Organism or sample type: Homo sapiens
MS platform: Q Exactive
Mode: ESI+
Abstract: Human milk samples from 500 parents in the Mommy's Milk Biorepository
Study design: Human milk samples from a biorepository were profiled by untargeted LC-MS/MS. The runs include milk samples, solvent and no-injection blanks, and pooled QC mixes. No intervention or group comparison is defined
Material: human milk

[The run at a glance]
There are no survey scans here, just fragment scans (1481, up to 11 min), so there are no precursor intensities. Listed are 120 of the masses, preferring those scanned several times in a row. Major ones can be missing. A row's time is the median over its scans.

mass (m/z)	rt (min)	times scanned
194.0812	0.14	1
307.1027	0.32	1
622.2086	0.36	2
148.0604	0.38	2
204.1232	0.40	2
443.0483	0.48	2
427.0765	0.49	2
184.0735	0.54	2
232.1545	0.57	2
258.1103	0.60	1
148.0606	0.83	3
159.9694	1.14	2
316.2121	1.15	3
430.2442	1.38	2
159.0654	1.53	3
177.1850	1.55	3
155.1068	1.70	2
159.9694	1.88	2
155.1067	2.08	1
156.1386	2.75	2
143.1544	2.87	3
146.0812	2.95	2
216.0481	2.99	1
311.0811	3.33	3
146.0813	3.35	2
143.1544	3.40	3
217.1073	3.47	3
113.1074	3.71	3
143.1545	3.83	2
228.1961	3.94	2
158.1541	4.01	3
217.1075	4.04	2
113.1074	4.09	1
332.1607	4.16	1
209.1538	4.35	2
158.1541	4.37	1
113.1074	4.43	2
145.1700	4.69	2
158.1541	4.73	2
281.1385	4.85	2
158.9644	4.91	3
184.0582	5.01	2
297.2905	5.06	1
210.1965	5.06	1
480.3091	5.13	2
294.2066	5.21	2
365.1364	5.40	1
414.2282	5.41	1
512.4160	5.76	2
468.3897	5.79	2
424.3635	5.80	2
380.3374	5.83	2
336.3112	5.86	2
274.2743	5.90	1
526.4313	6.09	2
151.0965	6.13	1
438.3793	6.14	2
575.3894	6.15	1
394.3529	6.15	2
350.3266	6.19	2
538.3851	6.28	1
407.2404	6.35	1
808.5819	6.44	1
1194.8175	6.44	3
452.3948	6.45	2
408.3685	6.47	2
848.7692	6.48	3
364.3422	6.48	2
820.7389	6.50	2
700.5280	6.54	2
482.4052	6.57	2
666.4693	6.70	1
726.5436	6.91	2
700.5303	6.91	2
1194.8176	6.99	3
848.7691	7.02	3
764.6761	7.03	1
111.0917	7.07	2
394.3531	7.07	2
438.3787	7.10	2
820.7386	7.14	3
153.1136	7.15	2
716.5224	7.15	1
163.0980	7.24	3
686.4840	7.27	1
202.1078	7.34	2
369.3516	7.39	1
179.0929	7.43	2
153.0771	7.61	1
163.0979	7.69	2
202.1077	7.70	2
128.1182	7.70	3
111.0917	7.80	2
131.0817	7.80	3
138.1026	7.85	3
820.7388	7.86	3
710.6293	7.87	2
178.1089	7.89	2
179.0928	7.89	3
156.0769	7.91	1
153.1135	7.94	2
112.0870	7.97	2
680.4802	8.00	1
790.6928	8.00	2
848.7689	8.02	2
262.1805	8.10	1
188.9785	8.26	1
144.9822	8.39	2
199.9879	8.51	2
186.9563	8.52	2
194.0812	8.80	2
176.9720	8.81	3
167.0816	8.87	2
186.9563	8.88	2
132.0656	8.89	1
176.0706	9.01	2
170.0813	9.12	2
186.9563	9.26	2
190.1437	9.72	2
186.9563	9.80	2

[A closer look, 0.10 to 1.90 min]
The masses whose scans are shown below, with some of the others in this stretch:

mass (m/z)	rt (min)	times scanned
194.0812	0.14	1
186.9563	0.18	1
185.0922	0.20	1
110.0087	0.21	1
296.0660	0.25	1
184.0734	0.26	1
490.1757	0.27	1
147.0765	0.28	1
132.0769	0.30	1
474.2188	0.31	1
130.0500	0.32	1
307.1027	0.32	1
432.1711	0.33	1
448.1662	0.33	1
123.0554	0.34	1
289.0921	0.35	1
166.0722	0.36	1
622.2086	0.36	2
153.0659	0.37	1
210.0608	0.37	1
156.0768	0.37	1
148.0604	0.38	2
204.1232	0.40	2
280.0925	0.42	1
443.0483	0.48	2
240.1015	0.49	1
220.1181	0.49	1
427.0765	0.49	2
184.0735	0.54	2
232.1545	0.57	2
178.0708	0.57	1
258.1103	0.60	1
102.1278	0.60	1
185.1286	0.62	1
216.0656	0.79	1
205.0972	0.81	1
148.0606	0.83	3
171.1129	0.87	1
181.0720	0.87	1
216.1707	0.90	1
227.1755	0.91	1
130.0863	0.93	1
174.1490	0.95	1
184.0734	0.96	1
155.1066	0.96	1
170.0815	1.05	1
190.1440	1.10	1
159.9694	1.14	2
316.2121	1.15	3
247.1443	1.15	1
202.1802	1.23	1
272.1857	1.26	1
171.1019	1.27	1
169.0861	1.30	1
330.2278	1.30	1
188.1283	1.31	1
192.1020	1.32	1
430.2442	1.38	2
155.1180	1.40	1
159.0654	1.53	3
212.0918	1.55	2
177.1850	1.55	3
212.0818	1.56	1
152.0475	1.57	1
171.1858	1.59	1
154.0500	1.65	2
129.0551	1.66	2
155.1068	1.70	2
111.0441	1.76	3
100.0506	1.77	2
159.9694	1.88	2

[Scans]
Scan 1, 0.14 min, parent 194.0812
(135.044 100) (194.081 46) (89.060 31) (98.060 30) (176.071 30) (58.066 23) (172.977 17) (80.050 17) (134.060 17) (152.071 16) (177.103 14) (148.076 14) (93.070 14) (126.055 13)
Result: Ion formula C10H12NO3+; adduct and structure open.
Peak assignments:
  58.066: C3H8N+
  80.050: C5H6N+
  89.060: C4H9O2+
  93.070: C7H9+
  98.060: C5H8NO+ loss of C5H4O2
  126.055: C6H8NO2+ loss of C4H4O
  134.060: C8H8NO+ loss of C2H4O2
  135.044: C8H7O2+ loss of C2H5NO
  148.076: C9H10NO+ loss of CH2O2
  152.071: C8H10NO2+ loss of C2H2O
  176.071: C10H10NO2+ loss of H2O
  194.081: C10H12NO3+ (precursor)

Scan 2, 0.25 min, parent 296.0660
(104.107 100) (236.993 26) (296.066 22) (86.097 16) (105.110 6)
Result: Best structure, with high confidence: Glycero-3-phosphocholine, C[N+](C)(C)CCOP(=O)([O-])OCC(O)CO (C8H20NO6P, [M+K]+).
Ranked candidates for C8H20NO6P [M+K]+:
  Glycero-3-phosphocholine, C[N+](C)(C)CCOP(=O)([O-])OCC(O)CO: 0.95
  something else: 0.05
Peak assignments:
  86.097: C5H12N+
  104.107: C5H14NO+ choline
  236.993: C5H11KO6P+ (piece *CCOP(=O)([O-])OCC(O)CO)
  296.066: C8H20KNO6P+ (precursor)

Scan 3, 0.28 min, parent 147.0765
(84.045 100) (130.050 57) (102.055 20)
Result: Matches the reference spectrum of Glutamine. Formula C5H10N2O3, ion [M+H]+, structure N=C(O)CCC(N)C(=O)O.
Peak assignments:
  84.045: C4H6NO+ loss of CH5NO2
  102.055: C4H8NO2+ loss of CH3NO
  130.050: C5H8NO3+ loss of NH3

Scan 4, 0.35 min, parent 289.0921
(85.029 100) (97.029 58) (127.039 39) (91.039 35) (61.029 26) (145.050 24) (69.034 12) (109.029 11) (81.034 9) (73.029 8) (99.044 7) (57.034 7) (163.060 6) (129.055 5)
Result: Ion formula C12H17O8+; adduct and structure open.
Peak assignments:
  57.034: C3H5O+
  61.029: C2H5O2+
  69.034: C4H5O+
  73.029: C3H5O2+
  81.034: C5H5O+
  85.029: C4H5O2+
  91.039: C3H7O3+
  97.029: C5H5O2+
  99.044: C5H7O2+
  109.029: C6H5O2+
  127.039: C6H7O3+
  129.055: C6H9O3+
  145.050: C6H9O4+
  163.060: C6H11O5+

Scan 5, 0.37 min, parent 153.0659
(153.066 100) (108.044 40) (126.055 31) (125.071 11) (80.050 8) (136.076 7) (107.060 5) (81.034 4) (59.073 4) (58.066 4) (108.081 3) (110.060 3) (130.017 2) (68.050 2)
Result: Likely formula C7H8N2O2 ([M+H]+, ion C7H9N2O2+).
Peak assignments:
  68.050: C4H6N+ loss of C3H3NO2
  80.050: C5H6N+ loss of C2H3NO2
  81.034: C5H5O+ loss of C2H4N2O
  107.060: C6H7N2+ loss of CH2O2
  108.044: C6H6NO+ loss of CH3NO
  110.060: C6H8NO+ loss of HNCO
  125.071: C6H9N2O+ loss of CO
  126.055: C6H8NO2+ loss of HCN
  153.066: C7H9N2O2+ (precursor)

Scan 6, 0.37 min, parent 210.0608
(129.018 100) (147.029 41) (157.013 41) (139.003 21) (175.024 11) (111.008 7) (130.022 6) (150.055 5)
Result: Best structure, with high confidence: Citric acid, O=C(O)CC(O)(CC(=O)O)C(=O)O (C6H8O7, [M+NH4]+).
Ranked candidates for C6H8O7 [M+NH4]+:
  Citric acid, O=C(O)CC(O)(CC(=O)O)C(=O)O: 0.91
  something else: 0.09
Peak assignments:
  111.008: C5H3O3+
  129.018: C5H5O4+
  147.029: C5H7O5+ loss of CH5NO2
  157.013: C6H5O5+ loss of 2 H2O + NH3
  175.024: C6H7O6+ loss of H2O + NH3

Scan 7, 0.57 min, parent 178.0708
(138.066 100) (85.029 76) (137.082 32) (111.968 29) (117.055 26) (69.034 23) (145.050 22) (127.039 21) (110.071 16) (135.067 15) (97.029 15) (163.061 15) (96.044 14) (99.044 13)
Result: Best ion formula, uncertain: C6H12NO5+.

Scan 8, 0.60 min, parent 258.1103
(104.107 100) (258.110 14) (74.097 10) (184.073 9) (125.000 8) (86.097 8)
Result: Putatively Glycero-3-phosphocholine (C8H21NO6P, [M]+): C[N+](C)(C)CCOP(=O)(O)OCC(O)CO.
Peak assignments:
  86.097: C5H12N+
  104.107: C5H14NO+
  125.000: C2H6O4P+
  184.073: C5H15NO4P+ loss of C3H6O2
  258.110: C8H21NO6P+ (precursor)

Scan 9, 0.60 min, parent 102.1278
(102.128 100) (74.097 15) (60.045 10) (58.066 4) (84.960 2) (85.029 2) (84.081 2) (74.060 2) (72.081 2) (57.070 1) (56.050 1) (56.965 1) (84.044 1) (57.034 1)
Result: Likely formula C6H15N ([M+H]+, ion C6H16N+).
Ranked candidates for C6H15N [M+H]+:
  Triethylamine, CCN(CC)CC: 0.42
  something else: 0.58
Peak assignments:
  57.070: C4H9+ loss of C2H7N
  58.066: C3H8N+ loss of C3H8
  72.081: C4H10N+ loss of C2H6
  74.097: C4H12N+ loss of C2H4
  102.128: C6H16N+ (precursor)

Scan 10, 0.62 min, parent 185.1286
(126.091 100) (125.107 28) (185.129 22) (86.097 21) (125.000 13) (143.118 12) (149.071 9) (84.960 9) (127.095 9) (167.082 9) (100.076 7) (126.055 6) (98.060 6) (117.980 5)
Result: Likely formula C9H16N2O2 ([M+H]+, ion C9H17N2O2+).
Ranked candidates for C9H16N2O2 [M+H]+:
  N-[3-(2-oxopyrrolidin-1-yl)propyl]acetamide, CC(=O)NCCCN1CCCC1=O: 0.39
  N-(4-acetamidobutyl)prop-2-enamide, C=CC(=O)NCCCCNC(C)=O (in silico): 0.03
  something else: 0.58
Peak assignments:
  86.097: C5H12N+ loss of C4H5NO2
  98.060: C5H8NO+ loss of C4H9NO
  100.076: C5H10NO+ loss of C4H7NO
  125.107: C7H13N2+ loss of C2H4O2
  126.055: C6H8NO2+ loss of C3H9N
  126.091: C7H12NO+ loss of C2H5NO
  143.118: C7H15N2O+ loss of C2H2O
  185.129: C9H17N2O2+ (precursor)

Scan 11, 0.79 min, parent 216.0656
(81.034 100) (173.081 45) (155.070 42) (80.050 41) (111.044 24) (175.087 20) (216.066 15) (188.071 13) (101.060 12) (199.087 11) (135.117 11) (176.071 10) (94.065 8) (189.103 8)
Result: Ion formula C12H10NO3+; adduct and structure open. This ion alone may not settle the call.
Peak assignments:
  80.050: C5H6N+
  81.034: C5H5O+
  111.044: C6H7O2+
  188.071: C11H10NO2+ loss of CO
  216.066: C12H10NO3+ (precursor)

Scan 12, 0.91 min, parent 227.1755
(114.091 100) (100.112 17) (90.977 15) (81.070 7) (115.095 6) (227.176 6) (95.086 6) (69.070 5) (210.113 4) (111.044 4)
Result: Ion formula C12H23N2O2+; adduct and structure open.
Peak assignments:
  69.070: C5H9+
  81.070: C6H9+
  95.086: C7H11+
  100.112: C6H14N+
  111.044: C6H7O2+
  114.091: C6H12NO+
  227.176: C12H23N2O2+ (precursor)

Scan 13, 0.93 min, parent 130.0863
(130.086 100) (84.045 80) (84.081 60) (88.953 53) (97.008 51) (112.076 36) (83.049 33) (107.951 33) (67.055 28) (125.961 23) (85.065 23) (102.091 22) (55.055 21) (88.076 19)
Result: Ion formula C6H12NO2+; adduct and structure open.
Peak assignments:
  55.055: C4H7+ loss of C2H5NO2
  67.055: C5H7+ loss of CH5NO2
  83.049: C5H7O+ loss of CH5NO
  84.045: C4H6NO+ loss of C2H6O
  84.081: C5H10N+ loss of CH2O2
  85.065: C5H9O+ loss of CH3NO
  88.076: C4H10NO+ loss of C2H2O
  102.091: C5H12NO+ loss of CO
  112.076: C6H10NO+ loss of H2O
  130.086: C6H12NO2+ (precursor)

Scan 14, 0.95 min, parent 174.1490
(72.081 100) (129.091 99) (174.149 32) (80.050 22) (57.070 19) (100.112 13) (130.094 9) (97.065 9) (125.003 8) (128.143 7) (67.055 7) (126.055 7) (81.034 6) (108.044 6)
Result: Likely formula C9H19NO2 ([M+H]+, ion C9H20NO2+).
Peak assignments:
  57.070: C4H9+
  67.055: C5H7+
  72.081: C4H10N+
  80.050: C5H6N+
  81.034: C5H5O+
  97.065: C6H9O+
  100.112: C6H14N+ loss of C3H6O2
  128.143: C8H18N+ loss of CH2O2
  129.091: C7H13O2+ loss of C2H7N
  174.149: C9H20NO2+ (precursor)

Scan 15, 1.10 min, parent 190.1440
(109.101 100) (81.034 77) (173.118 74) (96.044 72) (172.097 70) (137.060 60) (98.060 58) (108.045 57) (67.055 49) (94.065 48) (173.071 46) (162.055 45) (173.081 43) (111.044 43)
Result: Ion formula C9H20NO3+; adduct and structure open.
Peak assignments:
  67.055: C5H7+
  81.034: C5H5O+
  109.101: C8H13+
  173.118: C9H17O3+ loss of NH3

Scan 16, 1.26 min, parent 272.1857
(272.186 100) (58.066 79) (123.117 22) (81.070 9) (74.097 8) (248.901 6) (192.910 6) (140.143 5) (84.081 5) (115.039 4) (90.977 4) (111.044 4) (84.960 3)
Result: Likely formula C14H25NO4 ([M+H]+, ion C14H26NO4+).
Ranked candidates for C14H25NO4 [M+H]+:
  COC(=O)CCC(=O)OC1CC(C)(C)NC(C)(C)C1: 0.25
  CC1(C)CC(OC(=O)CCCC(=O)O)CC(C)(C)N1: 0.23
  CC(CC(=O)OC1CC(C)(C)NC(C)(C)C1)C(=O)O: 0.04
  something else: 0.48
Peak assignments:
  58.066: C3H8N+
  74.097: C4H12N+
  81.070: C6H9+
  84.081: C5H10N+
  111.044: C6H7O2+
  115.039: C5H7O3+
  123.117: C9H15+
  140.143: C9H18N+
  272.186: C14H26NO4+ (precursor)

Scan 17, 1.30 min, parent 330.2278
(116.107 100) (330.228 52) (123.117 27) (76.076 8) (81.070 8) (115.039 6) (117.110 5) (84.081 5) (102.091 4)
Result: Likely formula C17H31NO5 ([M+H]+, ion C17H32NO5+).
Ranked candidates for C17H31NO5 [M+H]+:
  COCCN1C(C)(C)CC(OC(=O)CCCC(=O)O)CC1(C)C (in silico): 0.09
  COCCN1C(C)(C)CC(OC(=O)CCC(=O)OC)CC1(C)C (in silico): 0.06
  something else: 0.85
Peak assignments:
  76.076: C3H10NO+
  81.070: C6H9+
  84.081: C5H10N+
  102.091: C5H12NO+
  115.039: C5H7O3+
  116.107: C6H14NO+
  123.117: C9H15+
  330.228: C17H32NO5+ (precursor)

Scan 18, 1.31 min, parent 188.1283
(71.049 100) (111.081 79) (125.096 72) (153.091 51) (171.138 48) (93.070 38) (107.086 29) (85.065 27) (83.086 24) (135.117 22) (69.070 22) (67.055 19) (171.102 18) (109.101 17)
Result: Likely formula C9H14O3 ([M+NH4]+, ion C9H18NO3+).
Peak assignments:
  67.055: C5H7+
  69.070: C5H9+
  71.049: C4H7O+
  83.086: C6H11+
  85.065: C5H9O+
  93.070: C7H9+
  107.086: C8H11+
  109.101: C8H13+ loss of CH5NO3
  111.081: C7H11O+ loss of C2H7NO2
  125.096: C8H13O+ loss of CH5NO2
  153.091: C9H13O2+ loss of H2O + NH3
  171.102: C9H15O3+ loss of NH3

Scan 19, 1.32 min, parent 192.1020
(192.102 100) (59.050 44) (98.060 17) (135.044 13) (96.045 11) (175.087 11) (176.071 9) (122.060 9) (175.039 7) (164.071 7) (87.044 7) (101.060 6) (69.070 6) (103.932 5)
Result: Ion formula C11H14NO2+; adduct and structure open.
Peak assignments:
  59.050: C3H7O+
  69.070: C5H9+
  87.044: C4H7O2+
  96.045: C5H6NO+ loss of C6H8O
  98.060: C5H8NO+ loss of C6H6O
  101.060: C5H9O2+ loss of C6H5N
  122.060: C7H8NO+ loss of C4H6O
  135.044: C8H7O2+ loss of C3H7N
  164.071: C9H10NO2+ loss of C2H4
  176.071: C10H10NO2+ loss of CH4
  192.102: C11H14NO2+ (precursor)

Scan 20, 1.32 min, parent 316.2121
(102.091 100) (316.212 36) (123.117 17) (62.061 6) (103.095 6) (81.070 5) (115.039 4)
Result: Likely formula C16H29NO5 ([M+H]+, ion C16H30NO5+).
Ranked candidates for C16H29NO5 [M+H]+:
  COC(=O)CCC(=O)OCCN1C(C)(C)CC(O)CC1(C)C: 0.11
  CC1(C)CC(OC(=O)CCCC(=O)O)CC(C)(C)N1CCO (in silico): 0.03
  COC(=O)CCC(=O)OC1CC(C)(C)N(CCO)C(C)(C)C1 (in silico): 0.03
  something else: 0.83
Peak assignments:
  62.061: C2H8NO+
  81.070: C6H9+
  102.091: C5H12NO+
  115.039: C5H7O3+
  123.117: C9H15+
  316.212: C16H30NO5+ (precursor)

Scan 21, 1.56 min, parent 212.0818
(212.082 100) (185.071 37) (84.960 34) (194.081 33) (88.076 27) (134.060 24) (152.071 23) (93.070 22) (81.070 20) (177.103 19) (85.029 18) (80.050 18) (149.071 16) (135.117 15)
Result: Losses from the precursor: HCN to 185.071. By mass alone: 135.117 C10H15+, 93.070 C7H9+, 81.070 C6H9+, 80.050 C5H6N+. No confident formula. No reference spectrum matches.

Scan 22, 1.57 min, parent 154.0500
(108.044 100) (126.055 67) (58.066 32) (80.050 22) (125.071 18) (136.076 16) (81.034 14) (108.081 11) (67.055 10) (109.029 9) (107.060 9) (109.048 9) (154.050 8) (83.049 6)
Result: Likely formula C7H7NO3 ([M+H]+, ion C7H8NO3+).
Peak assignments:
  67.055: C5H7+ loss of C2HNO3
  80.050: C5H6N+ loss of C2H2O3
  81.034: C5H5O+ loss of C2H3NO2
  83.049: C5H7O+ loss of C2HNO2
  108.044: C6H6NO+ loss of CH2O2
  109.029: C6H5O2+ loss of CH3NO
  126.055: C6H8NO2+ loss of CO
  154.050: C7H8NO3+ (precursor)

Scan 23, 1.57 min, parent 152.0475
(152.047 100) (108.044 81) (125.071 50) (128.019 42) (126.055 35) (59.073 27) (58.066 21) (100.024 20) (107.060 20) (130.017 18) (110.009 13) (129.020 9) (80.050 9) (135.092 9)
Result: By mass alone: 108.044 C6H6NO+, 80.050 C5H6N+. No confident formula. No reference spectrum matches.

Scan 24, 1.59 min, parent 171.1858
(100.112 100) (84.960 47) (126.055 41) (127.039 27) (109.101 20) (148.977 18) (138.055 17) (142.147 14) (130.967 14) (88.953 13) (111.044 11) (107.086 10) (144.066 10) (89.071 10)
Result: Likely formula C10H22N2 ([M+H]+, ion C10H23N2+). Much of the strong signal is not assigned to this ion.

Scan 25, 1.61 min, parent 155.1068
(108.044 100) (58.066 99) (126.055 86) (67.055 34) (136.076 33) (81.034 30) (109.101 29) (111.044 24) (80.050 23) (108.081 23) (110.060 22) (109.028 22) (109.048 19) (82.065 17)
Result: Likely formula C9H14O2 ([M+H]+, ion C9H15O2+). Much of the strong signal is not assigned to this ion.

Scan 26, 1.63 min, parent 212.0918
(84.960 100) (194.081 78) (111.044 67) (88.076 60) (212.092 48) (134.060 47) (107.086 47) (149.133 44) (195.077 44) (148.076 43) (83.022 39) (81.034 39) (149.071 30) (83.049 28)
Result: Losses from the precursor: H2O to 194.081, CH2O2 + H2O to 148.076, C5H7NO3 to 83.049. By mass alone: 111.044 C6H7O2+, 107.086 C8H11+, 88.076 C4H10NO+, 83.049 C5H7O+, 81.034 C5H5O+. No confident formula. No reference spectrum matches.

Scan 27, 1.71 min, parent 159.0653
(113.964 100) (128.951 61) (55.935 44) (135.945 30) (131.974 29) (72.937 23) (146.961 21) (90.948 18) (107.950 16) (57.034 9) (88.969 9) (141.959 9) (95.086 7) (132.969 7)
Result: Best ion formula, uncertain: C7H11O4+. Possibly formed in the source. Much of the strong signal is not assigned to this ion.

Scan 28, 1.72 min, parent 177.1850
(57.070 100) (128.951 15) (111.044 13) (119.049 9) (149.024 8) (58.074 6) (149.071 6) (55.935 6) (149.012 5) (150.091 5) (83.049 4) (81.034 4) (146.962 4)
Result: Best ion formula, uncertain: C10H25O2+.
Peak assignments:
  57.070: C4H9+

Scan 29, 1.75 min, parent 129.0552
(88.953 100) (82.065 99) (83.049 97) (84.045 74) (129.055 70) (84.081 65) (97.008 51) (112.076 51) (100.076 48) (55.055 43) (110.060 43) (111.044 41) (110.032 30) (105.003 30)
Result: Losses from the precursor: H2O to 111.044, CH2O2 to 83.049, C2H2O3 to 55.055. By mass alone: 111.044 C6H7O2+, 84.045 C4H6NO+, 83.049 C5H7O+. Possible markers: 84.045 (glutamate or glutamine fragment). No confident formula. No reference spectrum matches.

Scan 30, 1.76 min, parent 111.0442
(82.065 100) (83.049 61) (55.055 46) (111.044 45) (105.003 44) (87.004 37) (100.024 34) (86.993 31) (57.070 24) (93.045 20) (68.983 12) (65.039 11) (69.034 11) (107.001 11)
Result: Likely formula C6H6O2 ([M+H]+, ion C6H7O2+).

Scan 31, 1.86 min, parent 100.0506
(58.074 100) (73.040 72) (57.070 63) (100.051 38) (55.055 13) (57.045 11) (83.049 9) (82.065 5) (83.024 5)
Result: Likely formula C3H5N3O ([M+H]+, ion C3H6N3O+). Much of the strong signal is not assigned to this ion.

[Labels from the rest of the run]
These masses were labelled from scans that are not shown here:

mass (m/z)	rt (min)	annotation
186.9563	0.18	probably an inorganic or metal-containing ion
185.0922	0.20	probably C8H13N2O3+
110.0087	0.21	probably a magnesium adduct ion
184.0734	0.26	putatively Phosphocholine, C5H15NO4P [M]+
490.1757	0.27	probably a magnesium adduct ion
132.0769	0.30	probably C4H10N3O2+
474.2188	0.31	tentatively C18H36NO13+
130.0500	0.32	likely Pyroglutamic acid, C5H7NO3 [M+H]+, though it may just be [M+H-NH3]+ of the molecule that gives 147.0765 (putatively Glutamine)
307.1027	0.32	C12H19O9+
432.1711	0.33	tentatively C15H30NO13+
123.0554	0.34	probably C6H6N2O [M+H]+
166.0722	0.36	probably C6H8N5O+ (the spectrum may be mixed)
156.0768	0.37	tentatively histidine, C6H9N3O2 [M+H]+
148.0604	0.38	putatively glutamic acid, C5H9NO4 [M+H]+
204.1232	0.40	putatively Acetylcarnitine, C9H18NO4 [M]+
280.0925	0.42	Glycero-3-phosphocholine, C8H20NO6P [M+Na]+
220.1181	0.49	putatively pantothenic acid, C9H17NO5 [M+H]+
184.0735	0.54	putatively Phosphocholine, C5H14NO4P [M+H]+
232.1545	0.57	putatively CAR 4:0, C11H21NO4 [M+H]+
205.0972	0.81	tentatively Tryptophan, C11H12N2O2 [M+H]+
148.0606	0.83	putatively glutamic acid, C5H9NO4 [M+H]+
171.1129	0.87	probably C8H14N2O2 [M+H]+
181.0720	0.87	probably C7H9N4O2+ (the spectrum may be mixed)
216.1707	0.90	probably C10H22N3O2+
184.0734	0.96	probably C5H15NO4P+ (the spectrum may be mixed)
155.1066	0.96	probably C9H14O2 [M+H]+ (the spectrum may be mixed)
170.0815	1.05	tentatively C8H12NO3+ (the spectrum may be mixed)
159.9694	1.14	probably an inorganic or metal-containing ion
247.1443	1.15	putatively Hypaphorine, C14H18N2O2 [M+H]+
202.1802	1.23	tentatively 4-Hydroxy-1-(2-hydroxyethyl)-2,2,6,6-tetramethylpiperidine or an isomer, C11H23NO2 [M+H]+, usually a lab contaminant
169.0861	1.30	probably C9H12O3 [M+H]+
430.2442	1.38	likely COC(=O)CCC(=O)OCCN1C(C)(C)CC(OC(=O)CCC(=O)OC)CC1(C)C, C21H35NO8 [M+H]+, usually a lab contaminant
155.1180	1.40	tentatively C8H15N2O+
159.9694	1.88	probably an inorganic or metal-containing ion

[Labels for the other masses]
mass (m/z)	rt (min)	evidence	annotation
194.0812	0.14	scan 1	C10H12NO3+
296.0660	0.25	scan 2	Glycero-3-phosphocholine, C8H20NO6P [M+K]+
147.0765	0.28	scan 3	putatively Glutamine, C5H10N2O3 [M+H]+
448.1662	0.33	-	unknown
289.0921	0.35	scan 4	C12H17O8+
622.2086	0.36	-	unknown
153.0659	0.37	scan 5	probably C7H8N2O2 [M+H]+
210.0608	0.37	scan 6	Citric acid, C6H8O7 [M+NH4]+
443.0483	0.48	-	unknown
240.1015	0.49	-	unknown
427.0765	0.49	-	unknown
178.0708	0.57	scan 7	tentatively C6H12NO5+
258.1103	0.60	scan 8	putatively Glycero-3-phosphocholine, C8H21NO6P [M]+
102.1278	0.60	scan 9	probably C6H15N [M+H]+
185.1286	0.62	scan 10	probably C9H16N2O2 [M+H]+
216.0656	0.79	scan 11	probably C12H10NO3+
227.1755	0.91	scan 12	C12H23N2O2+
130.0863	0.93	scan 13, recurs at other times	C6H12NO2+ (perhaps background, or a peak's tail)
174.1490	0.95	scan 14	probably C9H19NO2 [M+H]+
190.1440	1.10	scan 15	C9H20NO3+
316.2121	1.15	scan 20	probably C16H29NO5 [M+H]+
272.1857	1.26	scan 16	probably C14H25NO4 [M+H]+
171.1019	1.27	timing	probably [M+H]+ of the molecule that gives 188.1283 (C9H14O3)
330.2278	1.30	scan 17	probably C17H31NO5 [M+H]+
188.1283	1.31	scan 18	probably C9H14O3 [M+NH4]+
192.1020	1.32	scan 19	C11H14NO2+
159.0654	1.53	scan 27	tentatively C7H11O4+ (the spectrum may be mixed)
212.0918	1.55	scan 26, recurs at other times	unknown (perhaps background, or a peak's tail)
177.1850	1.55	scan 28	tentatively C10H25O2+
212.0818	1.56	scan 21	unknown
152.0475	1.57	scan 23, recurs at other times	unknown (perhaps background, or a peak's tail)
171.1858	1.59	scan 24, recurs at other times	probably C10H22N2 [M+H]+ (the spectrum may be mixed) (perhaps background, or a peak's tail)
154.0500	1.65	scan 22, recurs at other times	probably C7H7NO3 [M+H]+ (perhaps background, or a peak's tail)
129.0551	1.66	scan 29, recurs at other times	unknown (perhaps background, or a peak's tail)
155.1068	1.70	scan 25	probably C9H14O2 [M+H]+ (the spectrum may be mixed)
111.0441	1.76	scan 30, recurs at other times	probably C6H6O2 [M+H]+ (perhaps background, or a peak's tail)
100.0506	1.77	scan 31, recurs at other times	probably C3H5N3O [M+H]+ (the spectrum may be mixed) (perhaps background, or a peak's tail)

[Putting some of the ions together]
- At 1.31 min, 2 masses probably come from one molecule, C9H14O3: 188.1283 [M+NH4]+ and 171.1019 [M+H]+.